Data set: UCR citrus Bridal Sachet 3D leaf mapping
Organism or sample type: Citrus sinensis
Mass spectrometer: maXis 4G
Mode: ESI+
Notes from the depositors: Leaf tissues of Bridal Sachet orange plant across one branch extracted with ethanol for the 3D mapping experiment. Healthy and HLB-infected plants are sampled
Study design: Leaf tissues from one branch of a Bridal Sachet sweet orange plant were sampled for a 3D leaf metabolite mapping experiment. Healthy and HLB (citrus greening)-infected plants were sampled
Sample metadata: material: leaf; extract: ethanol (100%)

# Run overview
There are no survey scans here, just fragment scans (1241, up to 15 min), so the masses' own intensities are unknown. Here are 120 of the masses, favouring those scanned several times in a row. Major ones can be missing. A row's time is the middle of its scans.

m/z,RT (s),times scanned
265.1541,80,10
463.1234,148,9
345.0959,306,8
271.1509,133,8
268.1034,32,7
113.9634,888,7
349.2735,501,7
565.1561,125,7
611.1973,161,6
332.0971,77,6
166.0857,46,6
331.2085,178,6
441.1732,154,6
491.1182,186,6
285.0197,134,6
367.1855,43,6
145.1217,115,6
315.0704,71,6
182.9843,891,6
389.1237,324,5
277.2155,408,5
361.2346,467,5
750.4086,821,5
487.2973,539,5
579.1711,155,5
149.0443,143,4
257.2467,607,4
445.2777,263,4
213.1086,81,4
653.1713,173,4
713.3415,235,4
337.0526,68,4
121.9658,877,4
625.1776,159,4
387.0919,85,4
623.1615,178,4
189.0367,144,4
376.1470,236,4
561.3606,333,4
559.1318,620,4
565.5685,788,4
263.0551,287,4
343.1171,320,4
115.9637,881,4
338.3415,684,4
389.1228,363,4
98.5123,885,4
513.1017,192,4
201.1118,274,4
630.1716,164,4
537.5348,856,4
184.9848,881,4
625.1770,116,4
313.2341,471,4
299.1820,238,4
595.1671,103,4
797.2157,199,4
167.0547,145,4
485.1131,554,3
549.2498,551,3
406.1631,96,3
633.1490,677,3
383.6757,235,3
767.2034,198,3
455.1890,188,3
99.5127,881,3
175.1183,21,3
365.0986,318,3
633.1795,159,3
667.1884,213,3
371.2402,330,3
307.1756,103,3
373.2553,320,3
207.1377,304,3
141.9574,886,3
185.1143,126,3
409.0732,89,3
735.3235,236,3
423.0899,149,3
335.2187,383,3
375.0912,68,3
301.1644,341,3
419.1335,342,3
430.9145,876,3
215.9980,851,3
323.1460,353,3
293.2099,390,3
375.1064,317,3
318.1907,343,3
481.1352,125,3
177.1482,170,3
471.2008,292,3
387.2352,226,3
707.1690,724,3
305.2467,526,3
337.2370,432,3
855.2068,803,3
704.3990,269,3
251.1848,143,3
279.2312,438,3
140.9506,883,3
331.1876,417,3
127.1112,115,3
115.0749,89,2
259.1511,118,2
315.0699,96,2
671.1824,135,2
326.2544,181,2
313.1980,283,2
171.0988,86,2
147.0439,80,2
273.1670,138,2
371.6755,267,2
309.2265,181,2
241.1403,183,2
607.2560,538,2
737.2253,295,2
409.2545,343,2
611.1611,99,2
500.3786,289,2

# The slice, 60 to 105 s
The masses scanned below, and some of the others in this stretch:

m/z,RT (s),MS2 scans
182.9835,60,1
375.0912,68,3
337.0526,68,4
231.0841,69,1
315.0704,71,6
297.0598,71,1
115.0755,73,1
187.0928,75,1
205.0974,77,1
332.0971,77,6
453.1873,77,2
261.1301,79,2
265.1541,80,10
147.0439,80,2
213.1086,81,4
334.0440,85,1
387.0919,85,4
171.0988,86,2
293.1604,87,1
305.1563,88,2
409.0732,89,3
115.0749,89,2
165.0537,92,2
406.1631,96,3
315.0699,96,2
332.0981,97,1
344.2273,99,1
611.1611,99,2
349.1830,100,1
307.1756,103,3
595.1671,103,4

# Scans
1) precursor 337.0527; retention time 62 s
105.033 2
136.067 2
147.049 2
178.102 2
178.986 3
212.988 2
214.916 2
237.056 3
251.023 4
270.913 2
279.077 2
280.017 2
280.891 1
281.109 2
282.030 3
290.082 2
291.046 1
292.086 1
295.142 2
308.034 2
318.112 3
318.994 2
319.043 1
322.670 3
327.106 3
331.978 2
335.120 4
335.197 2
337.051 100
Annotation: Ion formula C13H14NaO9+; adduct and structure open. Another ion of the same compound would help confirm this.

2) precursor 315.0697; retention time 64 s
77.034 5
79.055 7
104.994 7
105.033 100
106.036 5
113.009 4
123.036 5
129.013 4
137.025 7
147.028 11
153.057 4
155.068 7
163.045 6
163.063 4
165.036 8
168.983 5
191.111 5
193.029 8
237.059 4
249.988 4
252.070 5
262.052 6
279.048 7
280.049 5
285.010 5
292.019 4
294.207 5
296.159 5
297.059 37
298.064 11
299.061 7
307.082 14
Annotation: Tentatively 2-benzoyloxy-3,4,5-trihydroxyhexanedioic acid, O=C(OC(C(=O)O)C(O)C(O)C(O)C(=O)O)c1ccccc1 (C13H14O9, [M+H]+). This scan alone may not settle the call.
Structure candidates for C13H14O9 [M+H]+, most likely first:
2-benzoyloxy-3,4,5-trihydroxyhexanedioic acid, O=C(OC(C(=O)O)C(O)C(O)C(O)C(=O)O)c1ccccc1: 59%
other: 41%
Annotated peaks:
m/z 297.059 C13H13O8+ (H2O lost)
m/z 279.048 C13H11O7+ (2 H2O lost)
m/z 155.068 C8H11O3+
m/z 147.028 C5H7O5+
m/z 105.033 C7H5O+
m/z 79.055 C6H7+

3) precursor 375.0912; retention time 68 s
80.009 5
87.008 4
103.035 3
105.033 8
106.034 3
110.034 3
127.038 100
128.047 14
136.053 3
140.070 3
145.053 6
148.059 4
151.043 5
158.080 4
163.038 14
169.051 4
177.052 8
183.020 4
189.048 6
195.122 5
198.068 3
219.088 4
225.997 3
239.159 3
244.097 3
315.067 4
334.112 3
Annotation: Ion C15H19O11+, likely [M+H]+ of C15H18O11; structure open. This scan alone may not settle the call.
Annotated peaks:
m/z 219.088 C9H15O6+
m/z 163.038 C9H7O3+
m/z 127.038 C6H7O3+
m/z 105.033 C7H5O+

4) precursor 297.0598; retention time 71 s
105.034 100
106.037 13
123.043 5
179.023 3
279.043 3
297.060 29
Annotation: Elutes with scan 2, and together they fit one molecule, C13H14O9, as [M+H]+ there and [M+H-H2O]+ here. The ion is then C13H13O8+.
Structure candidates for C13H12O8 [M+H]+, most likely first:
2-(2-benzoyloxy-2-oxoethyl)-2-hydroxybutanedioic acid, O=C(O)CC(O)(CC(=O)OC(=O)c1ccccc1)C(=O)O: 8%
2-benzoyloxypropane-1,2,3-tricarboxylic acid, O=C(O)CC(CC(=O)O)(OC(=O)c1ccccc1)C(=O)O: 5%
other: 87%
Annotated peaks:
m/z 297.060 precursor
m/z 123.043 C7H7O2+
m/z 105.034 C7H5O+

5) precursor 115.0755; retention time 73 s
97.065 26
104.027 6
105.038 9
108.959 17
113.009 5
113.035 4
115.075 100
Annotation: Ion C6H11O2+, likely [M+H]+ of C6H10O2; structure open.

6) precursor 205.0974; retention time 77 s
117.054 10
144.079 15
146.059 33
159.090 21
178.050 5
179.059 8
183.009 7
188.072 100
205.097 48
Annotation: Ion formula C11H13N2O2+; adduct and structure open. This scan alone may not settle the call.

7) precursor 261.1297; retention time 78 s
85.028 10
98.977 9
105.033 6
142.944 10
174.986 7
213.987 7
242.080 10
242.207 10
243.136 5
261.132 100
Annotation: Ion formula C10H22NaO6+; adduct and structure open. Another ion of the same compound would help confirm this.

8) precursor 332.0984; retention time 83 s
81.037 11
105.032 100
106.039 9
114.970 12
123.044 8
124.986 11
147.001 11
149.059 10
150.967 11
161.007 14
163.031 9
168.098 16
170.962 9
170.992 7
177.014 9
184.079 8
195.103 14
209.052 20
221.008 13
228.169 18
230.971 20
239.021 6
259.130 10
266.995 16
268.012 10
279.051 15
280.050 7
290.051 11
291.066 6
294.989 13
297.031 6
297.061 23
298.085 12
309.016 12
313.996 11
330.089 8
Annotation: Ion C13H18NO9+, likely [M+NH4]+ of C13H14O9; structure open. This scan alone may not settle the call.
Structure candidates for C13H14O9 [M+NH4]+, most likely first:
2-benzoyloxy-3,4,5-trihydroxyhexanedioic acid, O=C(OC(C(=O)O)C(O)C(O)C(O)C(=O)O)c1ccccc1: 45%
O=C(OC(C(O)C(=O)O)C(O)C(O)C(=O)O)c1ccccc1 (in silico): 4%
other: 51%
Annotated peaks:
m/z 297.061 C13H13O8+ (H2O + NH3 lost)
m/z 290.051 C10H12NO9+ (C3H6 lost)
m/z 279.051 C13H11O7+ (2 H2O + NH3 lost)
m/z 195.103 C11H15O3+
m/z 161.007 C5H5O6+
m/z 149.059 C9H9O2+
m/z 123.044 C7H7O2+
m/z 105.032 C7H5O+

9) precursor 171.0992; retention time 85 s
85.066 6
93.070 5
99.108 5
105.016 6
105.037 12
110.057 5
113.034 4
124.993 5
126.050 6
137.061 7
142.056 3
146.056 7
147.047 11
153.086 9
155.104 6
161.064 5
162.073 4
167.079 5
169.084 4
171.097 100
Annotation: Ion formula probably C7H16NaO3+. Another ion of the same compound would help confirm this.

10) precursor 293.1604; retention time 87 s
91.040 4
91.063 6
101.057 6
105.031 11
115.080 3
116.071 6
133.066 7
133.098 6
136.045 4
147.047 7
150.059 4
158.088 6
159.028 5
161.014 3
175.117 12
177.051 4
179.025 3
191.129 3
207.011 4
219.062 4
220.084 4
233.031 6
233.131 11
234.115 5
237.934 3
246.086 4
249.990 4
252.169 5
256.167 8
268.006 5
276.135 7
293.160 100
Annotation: Ion formula C14H21N4O3+; adduct and structure open. This scan alone may not settle the call.

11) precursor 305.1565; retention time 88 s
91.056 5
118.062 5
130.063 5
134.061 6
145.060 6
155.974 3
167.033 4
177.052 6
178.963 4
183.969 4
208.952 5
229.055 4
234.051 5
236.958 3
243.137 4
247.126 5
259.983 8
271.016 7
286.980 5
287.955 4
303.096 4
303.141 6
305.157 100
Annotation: Ion formula probably C12H26NaO7+. Another ion of the same compound would help confirm this.

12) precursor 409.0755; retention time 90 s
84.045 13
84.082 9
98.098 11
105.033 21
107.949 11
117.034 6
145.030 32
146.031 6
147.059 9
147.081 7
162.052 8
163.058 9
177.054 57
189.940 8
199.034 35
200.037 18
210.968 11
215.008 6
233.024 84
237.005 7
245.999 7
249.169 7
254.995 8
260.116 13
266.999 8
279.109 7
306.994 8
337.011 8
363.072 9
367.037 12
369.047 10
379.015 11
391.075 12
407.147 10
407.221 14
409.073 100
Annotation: Losses from the precursor: CH2O2 to 363.072.

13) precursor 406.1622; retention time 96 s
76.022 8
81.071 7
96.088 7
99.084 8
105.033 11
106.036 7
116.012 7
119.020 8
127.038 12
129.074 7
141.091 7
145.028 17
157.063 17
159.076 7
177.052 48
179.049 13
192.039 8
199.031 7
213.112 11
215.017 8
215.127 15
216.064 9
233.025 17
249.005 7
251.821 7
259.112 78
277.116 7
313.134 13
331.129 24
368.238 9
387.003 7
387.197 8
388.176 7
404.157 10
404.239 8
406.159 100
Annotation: Ion formula probably C24H24NO5+. This scan alone may not settle the call.
Annotated peaks:
m/z 331.129 C22H19O3+ (C2H5NO2 lost)
m/z 259.112 C19H15O+
m/z 216.064 C12H10NO3+
m/z 213.112 C11H17O4+
m/z 179.049 C13H7O+
m/z 157.063 C11H9O+
m/z 145.028 C9H5O2+
m/z 141.091 C8H13O2+
m/z 127.038 C6H7O3+
m/z 105.033 C7H5O+
m/z 81.071 C6H9+

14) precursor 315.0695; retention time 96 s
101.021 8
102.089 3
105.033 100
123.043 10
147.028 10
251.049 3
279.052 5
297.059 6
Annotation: Tentatively 2-benzoyloxy-3,4,5-trihydroxyhexanedioic acid, O=C(OC(C(=O)O)C(O)C(O)C(O)C(=O)O)c1ccccc1 (C13H14O9, [M+H]+).
Structure candidates for C13H14O9 [M+H]+, most likely first:
2-benzoyloxy-3,4,5-trihydroxyhexanedioic acid, O=C(OC(C(=O)O)C(O)C(O)C(O)C(=O)O)c1ccccc1: 64%
other: 36%
Annotated peaks:
m/z 297.059 C13H13O8+ (H2O lost)
m/z 147.028 C5H7O5+
m/z 123.043 C7H7O2+
m/z 105.033 C7H5O+

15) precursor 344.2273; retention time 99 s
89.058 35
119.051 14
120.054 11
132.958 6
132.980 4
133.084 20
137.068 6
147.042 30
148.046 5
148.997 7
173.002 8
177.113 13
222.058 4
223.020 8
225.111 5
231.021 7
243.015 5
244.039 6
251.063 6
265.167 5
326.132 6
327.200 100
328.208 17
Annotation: [M+NH4]+ of C14H30O8, probably heptaethylene glycol, OCCOCCOCCOCCOCCOCCOCCO. Class: Organooxygen compounds. This scan alone may not settle the call.
Structure candidates for C14H30O8 [M+NH4]+, most likely first:
heptaethylene glycol, OCCOCCOCCOCCOCCOCCOCCO: 89%
other: 11%
Annotated peaks:
m/z 327.200 C14H31O8+ (NH3 lost)
m/z 133.084 C6H13O3+ from *CCOCCOCCO
m/z 89.058 C4H9O2+ from *CCOCCO

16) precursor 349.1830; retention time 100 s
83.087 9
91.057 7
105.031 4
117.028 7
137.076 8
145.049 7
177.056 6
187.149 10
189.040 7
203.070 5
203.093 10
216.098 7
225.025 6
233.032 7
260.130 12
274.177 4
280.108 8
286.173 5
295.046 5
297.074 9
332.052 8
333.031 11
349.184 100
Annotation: Appears at about the same time as scan 15, and the two masses fit one molecule, C14H30O8, as [M+NH4]+ there and [M+Na]+ here. The ion is then C14H30NaO8+.

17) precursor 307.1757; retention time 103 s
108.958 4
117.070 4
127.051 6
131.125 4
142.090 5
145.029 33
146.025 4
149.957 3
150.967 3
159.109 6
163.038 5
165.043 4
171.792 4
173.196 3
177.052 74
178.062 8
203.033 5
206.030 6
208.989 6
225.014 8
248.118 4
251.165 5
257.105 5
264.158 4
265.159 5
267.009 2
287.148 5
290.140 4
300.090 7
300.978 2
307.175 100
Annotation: Tentatively Feruloyl agmatine, COc1cc(C=CC(=O)NCCCCNC(=N)N)ccc1O (C15H22N4O3, [M+H]+).
Structure candidates for C15H22N4O3 [M+H]+, most likely first:
Feruloyl agmatine, COc1cc(C=CC(=O)NCCCCNC(=N)N)ccc1O: 67%
other: 33%
Annotated peaks:
m/z 307.175 precursor
m/z 163.038 C9H7O3+
m/z 145.029 C9H5O2+
m/z 117.070 C9H9+

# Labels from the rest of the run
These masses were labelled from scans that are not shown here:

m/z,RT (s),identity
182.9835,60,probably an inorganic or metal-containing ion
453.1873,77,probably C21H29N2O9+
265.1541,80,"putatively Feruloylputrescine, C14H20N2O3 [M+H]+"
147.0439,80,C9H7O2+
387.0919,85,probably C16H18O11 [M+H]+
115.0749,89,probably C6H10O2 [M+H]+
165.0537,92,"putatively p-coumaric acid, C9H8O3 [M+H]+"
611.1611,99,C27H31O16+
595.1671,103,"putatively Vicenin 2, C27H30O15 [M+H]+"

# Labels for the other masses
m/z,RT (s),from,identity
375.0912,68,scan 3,probably C15H18O11 [M+H]+
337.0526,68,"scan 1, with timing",probably [M+Na]+ of the molecule that gives 315.0704 (C13H14O9)
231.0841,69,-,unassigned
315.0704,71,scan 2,"tentatively 2-benzoyloxy-3,4,5-trihydroxyhexanedioic acid, C13H14O9 [M+H]+"
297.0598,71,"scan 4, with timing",probably [M+H-H2O]+ of the molecule that gives 315.0704 (C13H14O9)
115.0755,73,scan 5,probably C6H10O2 [M+H]+
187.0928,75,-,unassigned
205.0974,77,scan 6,probably C11H13N2O2+
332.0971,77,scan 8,probably C13H14O9 [M+NH4]+
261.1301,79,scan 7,"probably C10H22NaO6+, in a PEG-type series, so probably a contaminant"
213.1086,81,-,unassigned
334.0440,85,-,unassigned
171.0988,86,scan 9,tentatively C7H16NaO3+
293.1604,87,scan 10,probably C14H21N4O3+
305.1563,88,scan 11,"tentatively C12H26NaO7+, in a PEG-type series, so probably a contaminant"
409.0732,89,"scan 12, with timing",probably [M+Na]+ of the molecule that gives 387.0919 (C16H18O11)
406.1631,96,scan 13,tentatively C24H24NO5+
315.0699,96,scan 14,"tentatively 2-benzoyloxy-3,4,5-trihydroxyhexanedioic acid, C13H14O9 [M+H]+"
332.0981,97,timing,probably [M+NH4]+ of the molecule that gives 315.0699 (C13H14O9)
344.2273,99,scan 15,"likely heptaethylene glycol, C14H30O8 [M+NH4]+, usually a lab contaminant"
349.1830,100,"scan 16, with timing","probably [M+Na]+ of the molecule that gives 344.2273 (likely heptaethylene glycol), usually a lab contaminant"
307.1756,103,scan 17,"tentatively Feruloyl agmatine, C15H22N4O3 [M+H]+"

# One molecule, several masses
- At 71 s, 3 masses probably come from one molecule, tentatively 2-benzoyloxy-3,4,5-trihydroxyhexanedioic acid (C13H14O9): 315.0704 [M+H]+, 337.0526 [M+Na]+ and 297.0598 [M+H-H2O]+.
- At 85 s, 2 masses probably come from one molecule, C16H18O11: 387.0919 [M+H]+ and 409.0732 [M+Na]+.
- At 96 s, 2 masses probably come from one molecule, tentatively 2-benzoyloxy-3,4,5-trihydroxyhexanedioic acid (C13H14O9): 315.0699 [M+H]+ and 332.0981 [M+NH4]+.
- At 99 s, 2 masses probably come from one molecule, likely heptaethylene glycol (C14H30O8), usually a lab contaminant: 344.2273 [M+NH4]+ and 349.1830 [M+Na]+.